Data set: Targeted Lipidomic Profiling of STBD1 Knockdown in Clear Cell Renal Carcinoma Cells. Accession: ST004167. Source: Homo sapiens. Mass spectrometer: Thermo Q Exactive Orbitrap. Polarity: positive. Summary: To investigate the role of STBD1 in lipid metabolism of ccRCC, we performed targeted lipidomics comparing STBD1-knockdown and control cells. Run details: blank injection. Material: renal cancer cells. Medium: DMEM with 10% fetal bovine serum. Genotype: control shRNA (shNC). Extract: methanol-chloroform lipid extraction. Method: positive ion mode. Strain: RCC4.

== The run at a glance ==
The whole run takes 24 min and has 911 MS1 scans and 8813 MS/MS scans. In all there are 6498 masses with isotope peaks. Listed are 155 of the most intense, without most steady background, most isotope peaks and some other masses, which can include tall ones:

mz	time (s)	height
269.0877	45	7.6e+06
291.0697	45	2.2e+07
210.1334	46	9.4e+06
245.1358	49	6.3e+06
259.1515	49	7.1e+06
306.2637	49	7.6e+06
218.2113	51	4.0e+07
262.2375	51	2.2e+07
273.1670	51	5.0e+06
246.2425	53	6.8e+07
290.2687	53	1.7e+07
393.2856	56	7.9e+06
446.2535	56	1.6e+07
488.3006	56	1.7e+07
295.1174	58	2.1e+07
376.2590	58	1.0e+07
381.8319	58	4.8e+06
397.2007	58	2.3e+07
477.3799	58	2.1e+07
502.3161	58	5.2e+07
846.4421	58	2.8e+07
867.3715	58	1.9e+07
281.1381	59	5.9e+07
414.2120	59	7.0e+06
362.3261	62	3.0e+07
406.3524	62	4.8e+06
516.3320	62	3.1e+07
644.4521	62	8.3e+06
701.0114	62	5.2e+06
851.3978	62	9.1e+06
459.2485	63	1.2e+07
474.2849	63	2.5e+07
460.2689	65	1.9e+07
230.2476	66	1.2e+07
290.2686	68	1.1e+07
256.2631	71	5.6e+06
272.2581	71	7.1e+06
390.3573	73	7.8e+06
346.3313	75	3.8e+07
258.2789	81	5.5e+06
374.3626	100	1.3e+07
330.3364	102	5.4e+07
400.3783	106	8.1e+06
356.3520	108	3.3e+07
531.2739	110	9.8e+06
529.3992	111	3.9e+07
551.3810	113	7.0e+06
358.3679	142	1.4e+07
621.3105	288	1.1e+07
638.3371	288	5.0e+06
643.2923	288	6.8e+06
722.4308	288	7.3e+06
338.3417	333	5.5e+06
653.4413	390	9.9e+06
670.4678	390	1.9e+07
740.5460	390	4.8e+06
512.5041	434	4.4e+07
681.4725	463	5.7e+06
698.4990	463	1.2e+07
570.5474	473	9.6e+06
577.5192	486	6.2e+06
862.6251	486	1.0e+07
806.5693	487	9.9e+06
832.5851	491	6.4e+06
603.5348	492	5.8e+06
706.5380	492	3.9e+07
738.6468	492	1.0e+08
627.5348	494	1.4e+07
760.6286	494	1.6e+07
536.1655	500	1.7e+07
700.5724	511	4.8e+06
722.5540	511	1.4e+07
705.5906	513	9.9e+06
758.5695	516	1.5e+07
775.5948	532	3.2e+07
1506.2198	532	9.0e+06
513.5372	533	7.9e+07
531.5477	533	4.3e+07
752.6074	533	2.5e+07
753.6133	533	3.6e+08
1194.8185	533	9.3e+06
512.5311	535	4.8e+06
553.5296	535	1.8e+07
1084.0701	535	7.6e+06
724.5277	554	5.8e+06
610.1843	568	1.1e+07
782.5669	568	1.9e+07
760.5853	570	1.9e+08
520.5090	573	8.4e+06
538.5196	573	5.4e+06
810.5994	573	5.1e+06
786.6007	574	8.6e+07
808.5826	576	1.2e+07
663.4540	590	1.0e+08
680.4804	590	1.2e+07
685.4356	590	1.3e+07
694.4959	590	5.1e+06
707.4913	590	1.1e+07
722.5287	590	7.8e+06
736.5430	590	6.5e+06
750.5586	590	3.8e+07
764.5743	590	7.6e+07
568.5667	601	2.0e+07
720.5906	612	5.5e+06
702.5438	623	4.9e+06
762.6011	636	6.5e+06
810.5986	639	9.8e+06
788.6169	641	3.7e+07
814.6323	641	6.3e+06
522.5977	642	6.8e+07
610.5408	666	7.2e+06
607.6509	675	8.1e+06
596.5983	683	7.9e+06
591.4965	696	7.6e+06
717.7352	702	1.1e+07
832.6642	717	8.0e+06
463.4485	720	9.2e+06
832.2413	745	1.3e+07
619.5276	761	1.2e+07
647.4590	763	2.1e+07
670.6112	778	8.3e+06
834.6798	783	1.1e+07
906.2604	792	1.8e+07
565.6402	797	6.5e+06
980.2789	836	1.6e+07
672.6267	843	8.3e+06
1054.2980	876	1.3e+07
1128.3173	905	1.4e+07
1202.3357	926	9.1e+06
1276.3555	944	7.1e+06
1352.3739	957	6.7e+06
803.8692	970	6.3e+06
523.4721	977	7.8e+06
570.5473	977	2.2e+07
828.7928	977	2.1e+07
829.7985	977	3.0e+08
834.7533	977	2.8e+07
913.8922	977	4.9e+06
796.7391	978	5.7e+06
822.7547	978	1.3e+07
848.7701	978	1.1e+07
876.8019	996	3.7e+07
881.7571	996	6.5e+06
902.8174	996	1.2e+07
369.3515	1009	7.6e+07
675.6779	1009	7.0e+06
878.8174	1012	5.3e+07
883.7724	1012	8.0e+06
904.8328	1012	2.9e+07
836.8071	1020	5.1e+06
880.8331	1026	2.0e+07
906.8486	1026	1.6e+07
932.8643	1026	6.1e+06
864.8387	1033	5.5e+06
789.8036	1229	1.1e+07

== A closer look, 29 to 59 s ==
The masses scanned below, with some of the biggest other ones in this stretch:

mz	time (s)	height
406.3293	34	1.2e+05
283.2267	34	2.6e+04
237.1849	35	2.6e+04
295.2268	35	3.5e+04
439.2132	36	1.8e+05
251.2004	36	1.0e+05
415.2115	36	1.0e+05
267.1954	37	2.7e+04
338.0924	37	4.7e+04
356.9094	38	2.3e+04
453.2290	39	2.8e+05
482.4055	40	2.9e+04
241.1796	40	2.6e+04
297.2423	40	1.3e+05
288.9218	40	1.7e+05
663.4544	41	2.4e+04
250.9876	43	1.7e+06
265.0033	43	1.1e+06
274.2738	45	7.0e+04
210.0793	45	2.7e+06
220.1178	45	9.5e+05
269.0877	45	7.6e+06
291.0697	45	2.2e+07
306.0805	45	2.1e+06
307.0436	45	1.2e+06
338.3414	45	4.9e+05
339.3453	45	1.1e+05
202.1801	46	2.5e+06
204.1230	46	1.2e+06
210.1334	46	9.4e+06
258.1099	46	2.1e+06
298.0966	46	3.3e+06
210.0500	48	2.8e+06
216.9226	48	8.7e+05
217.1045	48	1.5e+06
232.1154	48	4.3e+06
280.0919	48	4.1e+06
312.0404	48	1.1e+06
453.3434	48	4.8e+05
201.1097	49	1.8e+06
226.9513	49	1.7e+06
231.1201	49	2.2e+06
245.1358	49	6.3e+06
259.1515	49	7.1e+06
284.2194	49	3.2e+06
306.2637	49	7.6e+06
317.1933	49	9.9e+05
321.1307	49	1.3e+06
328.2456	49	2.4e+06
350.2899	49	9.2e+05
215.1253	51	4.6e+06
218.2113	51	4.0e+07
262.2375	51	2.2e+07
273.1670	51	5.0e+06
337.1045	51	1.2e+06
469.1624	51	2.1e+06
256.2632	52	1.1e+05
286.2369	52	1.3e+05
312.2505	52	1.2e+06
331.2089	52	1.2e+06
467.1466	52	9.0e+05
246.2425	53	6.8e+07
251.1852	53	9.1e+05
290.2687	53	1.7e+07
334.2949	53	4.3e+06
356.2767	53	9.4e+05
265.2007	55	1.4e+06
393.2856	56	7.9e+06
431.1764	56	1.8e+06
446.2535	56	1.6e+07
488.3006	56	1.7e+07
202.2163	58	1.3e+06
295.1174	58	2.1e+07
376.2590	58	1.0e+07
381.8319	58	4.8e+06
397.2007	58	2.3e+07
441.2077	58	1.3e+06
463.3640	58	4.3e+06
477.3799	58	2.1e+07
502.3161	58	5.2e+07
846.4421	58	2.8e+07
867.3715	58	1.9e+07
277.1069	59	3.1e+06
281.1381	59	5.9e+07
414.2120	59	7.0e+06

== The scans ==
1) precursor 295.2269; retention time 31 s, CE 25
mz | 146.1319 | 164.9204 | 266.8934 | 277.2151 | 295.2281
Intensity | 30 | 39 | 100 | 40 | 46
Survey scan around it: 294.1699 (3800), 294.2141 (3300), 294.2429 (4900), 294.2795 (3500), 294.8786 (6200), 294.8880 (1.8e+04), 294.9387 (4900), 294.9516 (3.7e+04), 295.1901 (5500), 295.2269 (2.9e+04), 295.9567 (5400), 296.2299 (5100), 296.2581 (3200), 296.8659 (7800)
Ion formula probably C18H31O3+. The spectrum may be mixed.

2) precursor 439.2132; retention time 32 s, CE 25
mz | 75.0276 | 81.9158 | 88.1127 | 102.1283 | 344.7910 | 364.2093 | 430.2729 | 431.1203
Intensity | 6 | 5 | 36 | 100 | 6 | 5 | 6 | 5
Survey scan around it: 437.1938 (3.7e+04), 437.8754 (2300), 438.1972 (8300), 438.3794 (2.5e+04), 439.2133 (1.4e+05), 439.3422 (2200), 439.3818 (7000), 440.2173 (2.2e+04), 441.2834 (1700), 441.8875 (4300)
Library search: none. Tentative formulas, best first: C27H27N4O2+ 0.36. Fragments with one fitting formula: 102.1283 C6H16N+, 88.1127 C5H14N+.

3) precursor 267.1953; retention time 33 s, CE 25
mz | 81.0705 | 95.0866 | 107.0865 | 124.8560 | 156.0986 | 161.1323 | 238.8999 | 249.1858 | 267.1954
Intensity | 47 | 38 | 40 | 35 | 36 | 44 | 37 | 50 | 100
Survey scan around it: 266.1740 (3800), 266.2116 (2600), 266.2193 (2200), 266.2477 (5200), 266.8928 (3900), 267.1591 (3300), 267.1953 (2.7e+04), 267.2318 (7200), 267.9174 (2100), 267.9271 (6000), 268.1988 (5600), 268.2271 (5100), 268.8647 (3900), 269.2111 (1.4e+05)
Ion formula probably C16H27O3+.
Peak formulas, by exact mass:
267.1954: C16H27O3+ precursor
249.1858: C16H25O2+ (loss of H2O)
107.0865: C8H11+
95.0866: C7H11+
81.0705: C6H9+
Structure candidates for C16H26O3 [M+H]+, most likely first:
COC(=O)C(C)C1CCC(C)C2CCC(C)(O)C=C21: 22%
C=C1CCC(O)C2(C)CCC(C(C)C(=O)OC)CC12: 8%
COC(=O)C(C)C1CCC(C)C2(CCC=C(C)C2)O1: 4%
none of these: 66%

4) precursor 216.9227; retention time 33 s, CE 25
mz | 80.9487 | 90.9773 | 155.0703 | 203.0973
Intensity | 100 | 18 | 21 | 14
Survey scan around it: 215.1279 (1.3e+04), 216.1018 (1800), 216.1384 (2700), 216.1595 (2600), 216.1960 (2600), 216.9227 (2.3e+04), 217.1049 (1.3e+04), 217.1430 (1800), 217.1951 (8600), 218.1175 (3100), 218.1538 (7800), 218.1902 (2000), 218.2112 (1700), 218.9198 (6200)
Reads as inorganic or metal-containing ion. The spectrum may be mixed.

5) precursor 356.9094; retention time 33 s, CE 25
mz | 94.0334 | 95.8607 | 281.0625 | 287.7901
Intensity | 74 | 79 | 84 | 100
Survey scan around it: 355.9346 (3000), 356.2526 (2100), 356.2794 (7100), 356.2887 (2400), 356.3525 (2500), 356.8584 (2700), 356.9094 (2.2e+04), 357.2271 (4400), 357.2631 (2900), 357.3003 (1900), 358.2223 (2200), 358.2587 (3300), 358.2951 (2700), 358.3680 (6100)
Reads as inorganic or metal-containing ion. A better scan would help confirm this.

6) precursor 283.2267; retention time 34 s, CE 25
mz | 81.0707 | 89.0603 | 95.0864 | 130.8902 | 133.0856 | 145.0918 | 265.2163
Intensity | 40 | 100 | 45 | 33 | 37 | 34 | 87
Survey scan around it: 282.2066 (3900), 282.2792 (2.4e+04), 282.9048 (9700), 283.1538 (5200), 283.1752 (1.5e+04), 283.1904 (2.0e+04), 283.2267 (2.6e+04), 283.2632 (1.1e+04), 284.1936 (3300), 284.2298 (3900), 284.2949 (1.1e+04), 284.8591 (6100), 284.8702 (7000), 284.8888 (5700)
Composition C17H31O3+; not identified further. A better scan would help confirm this. The spectrum may be mixed.

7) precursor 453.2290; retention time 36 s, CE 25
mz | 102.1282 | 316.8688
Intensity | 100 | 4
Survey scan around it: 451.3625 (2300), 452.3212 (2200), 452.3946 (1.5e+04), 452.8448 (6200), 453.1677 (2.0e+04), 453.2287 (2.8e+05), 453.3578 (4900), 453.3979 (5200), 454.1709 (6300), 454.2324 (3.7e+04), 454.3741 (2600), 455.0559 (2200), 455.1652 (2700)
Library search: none. Tentative formulas, best first: C28H29N4O2+ 0.28. Fragments with one fitting formula: 102.1282 C6H16N+.

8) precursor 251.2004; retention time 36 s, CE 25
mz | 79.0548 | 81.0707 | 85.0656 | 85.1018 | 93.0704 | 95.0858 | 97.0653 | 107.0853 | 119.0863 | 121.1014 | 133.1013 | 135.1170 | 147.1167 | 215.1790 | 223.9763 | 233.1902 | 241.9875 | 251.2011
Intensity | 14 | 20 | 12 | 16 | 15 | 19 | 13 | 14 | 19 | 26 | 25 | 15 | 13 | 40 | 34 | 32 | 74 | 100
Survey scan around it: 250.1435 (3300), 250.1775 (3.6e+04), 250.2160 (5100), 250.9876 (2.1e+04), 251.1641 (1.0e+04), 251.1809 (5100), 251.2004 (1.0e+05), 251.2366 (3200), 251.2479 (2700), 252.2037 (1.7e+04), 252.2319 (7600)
Composition C16H27O2+; not identified further.
Peak formulas, by exact mass:
251.2011: C16H27O2+ precursor
147.1167: C11H15+
135.1170: C10H15+
133.1013: C10H13+
121.1014: C9H13+
119.0863: C9H11+
107.0853: C8H11+
97.0653: C6H9O+
95.0858: C7H11+
93.0704: C7H9+
85.1018: C6H13+
85.0656: C5H9O+
81.0707: C6H9+
79.0548: C6H7+

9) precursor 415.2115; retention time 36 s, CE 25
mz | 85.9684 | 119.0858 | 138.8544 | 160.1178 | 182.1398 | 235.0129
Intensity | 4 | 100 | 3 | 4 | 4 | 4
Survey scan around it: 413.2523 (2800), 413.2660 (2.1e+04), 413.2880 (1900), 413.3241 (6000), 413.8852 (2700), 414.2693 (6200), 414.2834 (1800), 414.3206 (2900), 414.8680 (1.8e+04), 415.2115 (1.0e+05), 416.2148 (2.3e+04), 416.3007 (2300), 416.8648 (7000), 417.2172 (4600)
Ion formula probably C24H31O6+.
Peak formulas, by exact mass:
119.0858: C9H11+
Structure candidates, most likely first:
Schizandrin, COc1cc2c(c(OC)c1OC)-c1c(cc(OC)c(OC)c1OC)CC(C)(O)C(C)C2 as [M+H-H2O]+: 47%
Dimethyldibenzylidene sorbitol, Cc1ccc(C2OC3COC(c4ccc(C)c(C)c4)OC3C(C(O)CO)O2)cc1C as [M+H]+: 4%
none of these: 49%

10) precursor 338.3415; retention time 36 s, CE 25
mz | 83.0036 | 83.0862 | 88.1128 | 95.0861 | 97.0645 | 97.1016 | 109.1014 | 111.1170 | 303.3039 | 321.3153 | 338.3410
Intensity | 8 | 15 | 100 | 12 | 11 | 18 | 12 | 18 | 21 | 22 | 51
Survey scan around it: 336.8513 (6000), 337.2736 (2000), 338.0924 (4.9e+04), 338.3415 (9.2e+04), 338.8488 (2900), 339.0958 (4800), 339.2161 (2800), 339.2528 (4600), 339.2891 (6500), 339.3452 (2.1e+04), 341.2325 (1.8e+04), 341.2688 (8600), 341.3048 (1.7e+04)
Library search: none. Tentative formulas, best first: C22H44NO+ 0.88. The first would be C22H43NO as [M+H]+. Assuming C22H44NO+: fragments: 111.1170 C8H15+, 109.1014 C8H13+, 97.1016 C7H13+, 97.0645 C6H9O+, 95.0861 C7H11+, 88.1128 C5H14N+, 83.0862 C6H11+. Mass differences fit NH3 to 321.3153.

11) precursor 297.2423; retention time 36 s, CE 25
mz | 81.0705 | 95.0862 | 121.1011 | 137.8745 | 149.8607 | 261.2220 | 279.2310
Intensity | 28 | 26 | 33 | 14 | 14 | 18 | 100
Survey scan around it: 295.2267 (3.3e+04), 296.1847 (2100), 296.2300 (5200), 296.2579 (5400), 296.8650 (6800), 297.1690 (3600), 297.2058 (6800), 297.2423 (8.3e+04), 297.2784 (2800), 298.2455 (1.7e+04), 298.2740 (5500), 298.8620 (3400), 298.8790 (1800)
Composition C18H33O3+; not identified further.

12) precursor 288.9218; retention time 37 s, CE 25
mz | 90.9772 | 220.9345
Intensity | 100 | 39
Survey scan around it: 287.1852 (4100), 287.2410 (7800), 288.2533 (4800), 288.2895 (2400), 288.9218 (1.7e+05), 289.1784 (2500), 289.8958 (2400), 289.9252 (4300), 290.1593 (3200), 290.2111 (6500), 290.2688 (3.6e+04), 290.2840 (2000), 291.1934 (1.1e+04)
Reads as inorganic or metal-containing ion.

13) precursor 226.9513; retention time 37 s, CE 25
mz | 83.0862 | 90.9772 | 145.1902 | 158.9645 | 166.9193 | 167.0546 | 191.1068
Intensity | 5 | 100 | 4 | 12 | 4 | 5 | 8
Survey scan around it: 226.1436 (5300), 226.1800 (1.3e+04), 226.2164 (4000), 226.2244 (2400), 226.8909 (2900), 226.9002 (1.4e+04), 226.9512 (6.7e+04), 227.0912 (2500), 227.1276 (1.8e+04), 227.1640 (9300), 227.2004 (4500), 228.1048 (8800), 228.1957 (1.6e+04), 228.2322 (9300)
Reads as salt cluster ion.

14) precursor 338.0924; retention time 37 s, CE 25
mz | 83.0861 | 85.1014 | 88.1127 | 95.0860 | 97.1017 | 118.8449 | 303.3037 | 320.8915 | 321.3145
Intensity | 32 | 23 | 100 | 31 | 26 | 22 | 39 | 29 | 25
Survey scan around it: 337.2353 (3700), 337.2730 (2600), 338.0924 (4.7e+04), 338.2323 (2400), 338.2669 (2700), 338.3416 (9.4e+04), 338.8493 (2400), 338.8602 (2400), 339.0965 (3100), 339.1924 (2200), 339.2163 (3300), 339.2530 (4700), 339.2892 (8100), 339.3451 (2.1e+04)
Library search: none. No confident formula. Fragments with one fitting formula: 97.1017 C7H13+, 95.0860 C7H11+, 88.1127 C5H14N+, 85.1014 C6H13+, 83.0861 C6H11+. The spectrum may be mixed.

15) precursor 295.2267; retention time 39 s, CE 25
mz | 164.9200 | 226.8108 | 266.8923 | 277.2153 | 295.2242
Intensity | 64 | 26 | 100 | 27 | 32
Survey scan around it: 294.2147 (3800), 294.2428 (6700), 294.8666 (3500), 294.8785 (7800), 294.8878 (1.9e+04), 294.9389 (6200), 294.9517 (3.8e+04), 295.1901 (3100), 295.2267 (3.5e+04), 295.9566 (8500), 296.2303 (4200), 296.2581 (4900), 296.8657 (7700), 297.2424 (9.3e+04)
Ion formula probably C18H31O3+. A better scan would help confirm this. Some main peaks are unassigned, so the spectrum may be mixed. The spectrum may be mixed.

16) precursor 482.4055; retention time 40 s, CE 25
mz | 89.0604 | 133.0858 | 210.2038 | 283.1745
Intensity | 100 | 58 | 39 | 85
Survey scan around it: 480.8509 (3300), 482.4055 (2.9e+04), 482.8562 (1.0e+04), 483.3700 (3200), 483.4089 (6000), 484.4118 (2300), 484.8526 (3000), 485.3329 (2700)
Likely formula C25H52O7 ([M+NH4]+, ion C25H56NO7+). A better scan would help confirm this.
Structure candidates for C25H52O7 [M+NH4]+, most likely first:
CCCCCCCCCCCCCOCCOCCOCCOCCOCCOCCO: 23%
CCCCCCCCCCCC(C)OCCOCCOCCOCCOCCOCCO (in silico): 5%
none of these: 72%

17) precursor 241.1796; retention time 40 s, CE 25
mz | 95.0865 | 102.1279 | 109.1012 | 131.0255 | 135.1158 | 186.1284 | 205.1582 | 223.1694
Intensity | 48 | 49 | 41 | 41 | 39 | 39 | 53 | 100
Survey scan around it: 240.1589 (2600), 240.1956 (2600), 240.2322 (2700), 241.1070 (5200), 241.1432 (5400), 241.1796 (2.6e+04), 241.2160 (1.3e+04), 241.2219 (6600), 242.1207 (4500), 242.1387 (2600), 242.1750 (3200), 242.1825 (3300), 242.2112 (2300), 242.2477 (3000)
Ion formula probably C14H25O3+. The spectrum may be mixed.

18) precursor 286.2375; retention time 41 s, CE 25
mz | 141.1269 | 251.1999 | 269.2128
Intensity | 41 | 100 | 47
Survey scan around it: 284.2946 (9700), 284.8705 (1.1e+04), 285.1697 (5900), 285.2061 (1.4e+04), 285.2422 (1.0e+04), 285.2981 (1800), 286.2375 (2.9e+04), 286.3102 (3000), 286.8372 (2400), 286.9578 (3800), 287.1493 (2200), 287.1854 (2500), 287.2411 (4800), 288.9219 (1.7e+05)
Composition C16H32NO3+; not identified further. A better scan would help confirm this.

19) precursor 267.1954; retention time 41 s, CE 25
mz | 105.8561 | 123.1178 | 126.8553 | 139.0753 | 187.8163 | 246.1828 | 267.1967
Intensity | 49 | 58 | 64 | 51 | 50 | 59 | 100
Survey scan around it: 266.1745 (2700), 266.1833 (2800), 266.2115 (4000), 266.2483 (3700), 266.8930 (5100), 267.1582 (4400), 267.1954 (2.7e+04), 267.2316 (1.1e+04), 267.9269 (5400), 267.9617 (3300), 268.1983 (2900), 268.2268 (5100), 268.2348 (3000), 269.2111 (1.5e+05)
Ion formula probably C16H27O3+. A better scan would help confirm this.

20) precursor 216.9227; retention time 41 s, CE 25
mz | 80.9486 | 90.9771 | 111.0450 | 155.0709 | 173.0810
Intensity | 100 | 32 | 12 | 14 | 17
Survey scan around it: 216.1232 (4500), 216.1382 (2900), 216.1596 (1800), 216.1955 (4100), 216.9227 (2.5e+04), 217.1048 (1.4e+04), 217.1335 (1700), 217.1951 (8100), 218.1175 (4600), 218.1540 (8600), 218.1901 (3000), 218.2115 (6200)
Reads as salt cluster ion (C2H2O4ClNa4+). The spectrum may be mixed.

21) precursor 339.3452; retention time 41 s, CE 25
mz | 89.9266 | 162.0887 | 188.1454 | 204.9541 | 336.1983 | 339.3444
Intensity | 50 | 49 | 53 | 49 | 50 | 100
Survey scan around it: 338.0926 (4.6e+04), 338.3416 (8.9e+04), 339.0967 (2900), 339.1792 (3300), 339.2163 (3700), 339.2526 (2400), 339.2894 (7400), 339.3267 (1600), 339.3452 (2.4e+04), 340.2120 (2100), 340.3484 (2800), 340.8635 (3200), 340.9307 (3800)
Composition C22H44NO+; not identified further. What was isolated is the M+1 isotope of that ion.

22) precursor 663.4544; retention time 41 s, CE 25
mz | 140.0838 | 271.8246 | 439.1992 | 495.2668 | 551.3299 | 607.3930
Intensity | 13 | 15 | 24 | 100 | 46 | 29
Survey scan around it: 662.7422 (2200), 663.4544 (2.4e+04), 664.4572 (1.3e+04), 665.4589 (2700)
Likely Tris(2,4-di-tert-butylphenyl)phosphate, CC(C)(C)c1ccc(OP(=O)(Oc2ccc(C(C)(C)C)cc2C(C)(C)C)Oc2ccc(C(C)(C)C)cc2C(C)(C)C)c(C(C)(C)C)c1 (C42H63O4P, [M+H]+).
Peak formulas, by exact mass:
607.3930: C38H56O4P+ (loss of C4H8)
551.3299: C34H48O4P+
495.2668: C30H40O4P+
Structure candidates for C42H63O4P [M+H]+, most likely first:
Tris(2,4-di-tert-butylphenyl)phosphate, CC(C)(C)c1ccc(OP(=O)(Oc2ccc(C(C)(C)C)cc2C(C)(C)C)Oc2ccc(C(C)(C)C)cc2C(C)(C)C)c(C(C)(C)C)c1: 79%
tris(3,5-ditert-butylphenyl) phosphate, CC(C)(C)c1cc(OP(=O)(Oc2cc(C(C)(C)C)cc(C(C)(C)C)c2)Oc2cc(C(C)(C)C)cc(C(C)(C)C)c2)cc(C(C)(C)C)c1: 4%
none of these: 17%

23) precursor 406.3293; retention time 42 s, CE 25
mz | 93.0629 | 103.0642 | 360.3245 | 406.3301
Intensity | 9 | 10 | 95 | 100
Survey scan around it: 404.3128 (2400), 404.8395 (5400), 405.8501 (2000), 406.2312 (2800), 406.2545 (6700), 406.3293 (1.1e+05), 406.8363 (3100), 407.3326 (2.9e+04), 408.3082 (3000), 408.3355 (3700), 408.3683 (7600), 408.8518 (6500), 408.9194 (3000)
Ion formula probably C23H45NNaO3+.
Peak formulas, by exact mass:
406.3301: C23H45NNaO3+ precursor
360.3245: C22H43NNaO+ (loss of CH2O2)
Structure candidates for C23H45NO3 [M+Na]+, most likely first:
Serinolamide A, CCCCCCCCCCCCCC=CCCC(=O)N(C)C(CO)COC: 12%
none of these: 88%

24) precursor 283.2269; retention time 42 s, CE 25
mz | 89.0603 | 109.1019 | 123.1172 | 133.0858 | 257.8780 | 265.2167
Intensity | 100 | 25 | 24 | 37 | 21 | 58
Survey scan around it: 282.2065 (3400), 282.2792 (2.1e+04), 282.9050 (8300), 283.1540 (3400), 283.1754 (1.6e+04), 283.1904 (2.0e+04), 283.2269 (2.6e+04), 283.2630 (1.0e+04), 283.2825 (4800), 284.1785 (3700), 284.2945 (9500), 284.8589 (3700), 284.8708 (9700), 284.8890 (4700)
Ion formula probably C17H31O3+. The spectrum may be mixed.
Peak formulas, by exact mass:
265.2167: C17H29O2+ (loss of H2O)
123.1172: C9H15+
109.1019: C8H13+

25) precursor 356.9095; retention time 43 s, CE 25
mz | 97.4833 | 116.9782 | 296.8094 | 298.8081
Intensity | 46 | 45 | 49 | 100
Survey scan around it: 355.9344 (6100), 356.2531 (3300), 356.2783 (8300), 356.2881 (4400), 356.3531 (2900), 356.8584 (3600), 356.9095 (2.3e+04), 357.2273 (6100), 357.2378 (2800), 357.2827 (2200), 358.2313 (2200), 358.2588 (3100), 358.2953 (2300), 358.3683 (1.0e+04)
Reads as inorganic or metal-containing ion. A better scan would help confirm this.

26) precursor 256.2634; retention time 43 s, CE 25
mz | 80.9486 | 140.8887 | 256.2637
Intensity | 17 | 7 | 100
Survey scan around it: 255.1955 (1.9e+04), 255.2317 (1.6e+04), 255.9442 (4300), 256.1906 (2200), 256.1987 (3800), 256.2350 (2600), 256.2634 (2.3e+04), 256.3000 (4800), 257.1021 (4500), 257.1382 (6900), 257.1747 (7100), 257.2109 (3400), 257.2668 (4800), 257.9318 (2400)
Composition C16H34NO+; not identified further. A better scan would help confirm this.

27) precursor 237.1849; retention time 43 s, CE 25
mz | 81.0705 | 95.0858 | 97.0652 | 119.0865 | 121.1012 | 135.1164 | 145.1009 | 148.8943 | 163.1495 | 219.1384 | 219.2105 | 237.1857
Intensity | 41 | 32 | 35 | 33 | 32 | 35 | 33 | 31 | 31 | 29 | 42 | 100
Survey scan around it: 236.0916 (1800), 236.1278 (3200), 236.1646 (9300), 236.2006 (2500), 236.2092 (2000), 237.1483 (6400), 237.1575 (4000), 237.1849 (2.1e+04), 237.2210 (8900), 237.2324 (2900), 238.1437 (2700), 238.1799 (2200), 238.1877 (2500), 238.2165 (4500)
Composition C15H25O2+; not identified further. The spectrum may be mixed.
Peak formulas, by exact mass:
237.1857: C15H25O2+ precursor
163.1495: C12H19+ (loss of C3H6O2)
121.1012: C9H13+
119.0865: C9H11+
97.0652: C6H9O+
95.0858: C7H11+
81.0705: C6H9+
Structure candidates for C15H24O2 [M+H]+, most likely first:
Phomophyllin I, CC1C(=O)C2CC(C)(C)CC2C2(C)CCC12O: 9%
CC1=CC(=O)C2C(C)(CC1)CCC2(O)C(C)C: 4%
dihydroartemisinic acid, CC1=CC2C(CC1)C(C)CCC2C(C)C(=O)O: 4%
none of these: 83%

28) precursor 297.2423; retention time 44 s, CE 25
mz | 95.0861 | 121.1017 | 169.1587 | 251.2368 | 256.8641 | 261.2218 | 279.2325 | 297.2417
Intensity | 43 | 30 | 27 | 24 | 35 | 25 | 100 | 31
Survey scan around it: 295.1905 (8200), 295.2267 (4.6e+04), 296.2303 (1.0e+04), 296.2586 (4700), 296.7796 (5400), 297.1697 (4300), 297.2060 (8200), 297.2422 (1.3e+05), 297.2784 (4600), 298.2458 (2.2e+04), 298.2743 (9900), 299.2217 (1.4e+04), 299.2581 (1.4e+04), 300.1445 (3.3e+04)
Composition C18H33O3+; not identified further.
Peak formulas, by exact mass:
297.2417: C18H33O3+ precursor
279.2325: C18H31O2+ (loss of H2O)
261.2218: C18H29O+ (loss of 2 H2O)
169.1587: C11H21O+
121.1017: C9H13+
95.0861: C7H11+

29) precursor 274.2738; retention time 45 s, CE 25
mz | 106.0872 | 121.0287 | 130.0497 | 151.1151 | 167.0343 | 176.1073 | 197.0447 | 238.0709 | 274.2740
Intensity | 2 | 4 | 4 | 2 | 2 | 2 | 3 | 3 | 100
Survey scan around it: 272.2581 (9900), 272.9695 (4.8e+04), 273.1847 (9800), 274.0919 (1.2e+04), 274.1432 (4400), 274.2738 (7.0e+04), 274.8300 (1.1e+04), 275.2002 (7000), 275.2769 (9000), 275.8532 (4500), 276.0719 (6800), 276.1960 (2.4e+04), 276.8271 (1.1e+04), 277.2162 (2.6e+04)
Ion formula probably C16H36NO2+. A better scan would help confirm this.

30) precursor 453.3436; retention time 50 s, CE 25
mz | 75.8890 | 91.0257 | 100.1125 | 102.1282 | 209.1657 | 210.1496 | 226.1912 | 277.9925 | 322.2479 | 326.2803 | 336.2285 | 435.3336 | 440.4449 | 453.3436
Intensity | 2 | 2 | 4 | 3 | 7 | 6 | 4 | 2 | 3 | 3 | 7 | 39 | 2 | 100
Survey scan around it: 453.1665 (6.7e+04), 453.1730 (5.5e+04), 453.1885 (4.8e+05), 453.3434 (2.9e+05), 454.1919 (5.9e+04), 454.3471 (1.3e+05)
Composition C24H45N4O4+; not identified further. The spectrum may be mixed.

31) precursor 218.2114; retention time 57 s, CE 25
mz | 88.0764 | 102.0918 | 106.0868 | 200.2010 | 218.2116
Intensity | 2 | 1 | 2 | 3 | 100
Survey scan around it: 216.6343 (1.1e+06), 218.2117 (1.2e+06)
Composition C12H28NO2+; not identified further.
Peak formulas, by exact mass:
218.2116: C12H28NO2+ precursor
200.2010: C12H26NO+ (loss of H2O)

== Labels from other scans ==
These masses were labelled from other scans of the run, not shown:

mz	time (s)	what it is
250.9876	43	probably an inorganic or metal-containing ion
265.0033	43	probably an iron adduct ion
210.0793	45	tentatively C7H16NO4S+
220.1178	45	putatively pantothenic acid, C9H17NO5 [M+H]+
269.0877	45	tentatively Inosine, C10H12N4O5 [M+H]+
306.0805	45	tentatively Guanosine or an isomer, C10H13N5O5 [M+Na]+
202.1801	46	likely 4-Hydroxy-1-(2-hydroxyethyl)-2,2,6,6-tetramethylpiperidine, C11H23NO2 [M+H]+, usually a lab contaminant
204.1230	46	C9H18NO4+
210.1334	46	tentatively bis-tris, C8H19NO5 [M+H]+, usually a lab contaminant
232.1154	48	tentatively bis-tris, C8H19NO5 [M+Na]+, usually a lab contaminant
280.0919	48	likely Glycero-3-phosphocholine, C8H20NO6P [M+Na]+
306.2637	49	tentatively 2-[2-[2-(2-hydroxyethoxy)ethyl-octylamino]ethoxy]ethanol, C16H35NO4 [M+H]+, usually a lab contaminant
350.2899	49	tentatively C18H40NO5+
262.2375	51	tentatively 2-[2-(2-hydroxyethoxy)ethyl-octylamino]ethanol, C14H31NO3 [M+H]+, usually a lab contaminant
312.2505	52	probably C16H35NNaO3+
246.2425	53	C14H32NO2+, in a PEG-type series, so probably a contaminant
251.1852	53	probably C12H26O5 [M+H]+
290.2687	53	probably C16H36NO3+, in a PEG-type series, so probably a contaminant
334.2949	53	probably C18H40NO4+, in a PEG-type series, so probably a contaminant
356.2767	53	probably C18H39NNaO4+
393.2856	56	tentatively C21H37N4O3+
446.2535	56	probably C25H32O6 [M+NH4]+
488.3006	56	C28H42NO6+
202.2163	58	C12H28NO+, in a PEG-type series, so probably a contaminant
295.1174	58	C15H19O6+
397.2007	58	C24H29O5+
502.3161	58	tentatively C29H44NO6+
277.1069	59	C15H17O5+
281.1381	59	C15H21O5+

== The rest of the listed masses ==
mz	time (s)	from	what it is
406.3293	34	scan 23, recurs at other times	tentatively C23H45NNaO3+ (perhaps background, or a peak's tail)
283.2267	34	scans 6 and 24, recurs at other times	probably C17H31O3+ (the spectrum may be mixed) (perhaps background, or a peak's tail)
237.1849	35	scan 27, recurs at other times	C15H25O2+ (the spectrum may be mixed) (perhaps background, or a peak's tail)
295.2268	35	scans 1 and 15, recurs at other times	tentatively C18H31O3+ (the spectrum may be mixed) (perhaps background, or a peak's tail)
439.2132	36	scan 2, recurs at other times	unknown (perhaps background, or a peak's tail)
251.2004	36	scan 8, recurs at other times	C16H27O2+ (perhaps background, or a peak's tail)
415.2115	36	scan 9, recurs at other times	tentatively C24H31O6+ (perhaps background, or a peak's tail)
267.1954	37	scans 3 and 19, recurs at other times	tentatively C16H27O3+ (perhaps background, or a peak's tail)
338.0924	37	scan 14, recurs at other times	unknown (perhaps background, or a peak's tail)
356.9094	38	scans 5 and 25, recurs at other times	probably an inorganic or metal-containing ion (perhaps background, or a peak's tail)
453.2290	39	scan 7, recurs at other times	unknown (perhaps background, or a peak's tail)
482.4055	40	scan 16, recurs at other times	probably C25H52O7 [M+NH4]+ (perhaps background, or a peak's tail)
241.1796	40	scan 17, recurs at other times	tentatively C14H25O3+ (the spectrum may be mixed) (perhaps background, or a peak's tail)
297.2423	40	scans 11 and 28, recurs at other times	probably C18H33O3+ (perhaps background, or a peak's tail)
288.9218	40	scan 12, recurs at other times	probably an inorganic or metal-containing ion (perhaps background, or a peak's tail)
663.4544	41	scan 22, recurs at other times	likely Tris(2,4-di-tert-butylphenyl)phosphate, C42H63O4P [M+H]+, usually a lab contaminant (perhaps background, or a peak's tail)
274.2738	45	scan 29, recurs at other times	tentatively C16H36NO2+ (perhaps background, or a peak's tail)
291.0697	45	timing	probably [M+Na]+ of the molecule that gives 269.0877 (tentatively Inosine)
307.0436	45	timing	probably [M+K]+ of the molecule that gives 269.0877 (tentatively Inosine)
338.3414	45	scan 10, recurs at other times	unknown (perhaps background, or a peak's tail)
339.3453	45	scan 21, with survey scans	probably an isotope peak of 338.3414
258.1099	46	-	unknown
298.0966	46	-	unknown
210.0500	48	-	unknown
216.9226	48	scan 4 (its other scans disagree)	probably an inorganic or metal-containing ion
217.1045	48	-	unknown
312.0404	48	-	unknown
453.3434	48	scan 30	probably C24H45N4O4+ (the spectrum may be mixed)
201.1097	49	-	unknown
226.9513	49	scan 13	probably a salt cluster ion
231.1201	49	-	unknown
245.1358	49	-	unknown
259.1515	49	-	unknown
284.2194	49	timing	probably [M+Na]+ of the molecule that gives 262.2375 (C14H31NO3), usually a lab contaminant
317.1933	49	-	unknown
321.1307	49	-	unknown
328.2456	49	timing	probably [M+Na]+ of the molecule that gives 306.2637 (C16H35NO4), usually a lab contaminant
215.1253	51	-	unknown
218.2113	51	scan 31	C12H28NO2+
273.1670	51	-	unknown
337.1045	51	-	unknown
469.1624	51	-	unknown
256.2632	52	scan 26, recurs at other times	probably C16H34NO+ (perhaps background, or a peak's tail)
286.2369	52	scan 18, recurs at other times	probably C16H32NO3+ (perhaps background, or a peak's tail)
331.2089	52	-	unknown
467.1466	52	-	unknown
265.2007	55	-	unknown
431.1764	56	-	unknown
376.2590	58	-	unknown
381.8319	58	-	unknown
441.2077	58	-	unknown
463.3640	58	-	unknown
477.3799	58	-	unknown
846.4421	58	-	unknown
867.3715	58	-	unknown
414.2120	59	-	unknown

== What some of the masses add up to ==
- At 45 s, 3 masses probably come from one molecule, tentatively Inosine (C10H12N4O5): 269.0877 [M+H]+, 291.0697 [M+Na]+ and 307.0436 [M+K]+.
- At 49 s, 2 masses probably come from one molecule, tentatively 2-[2-[2-(2-hydroxyethoxy)ethyl-octylamino]ethoxy]ethanol (C16H35NO4), usually a lab contaminant: 306.2637 [M+H]+ and 328.2456 [M+Na]+.
- At 51 s, 2 masses probably come from one molecule, tentatively 2-[2-(2-hydroxyethoxy)ethyl-octylamino]ethanol (C14H31NO3), usually a lab contaminant: 262.2375 [M+H]+ and 284.2194 [M+Na]+.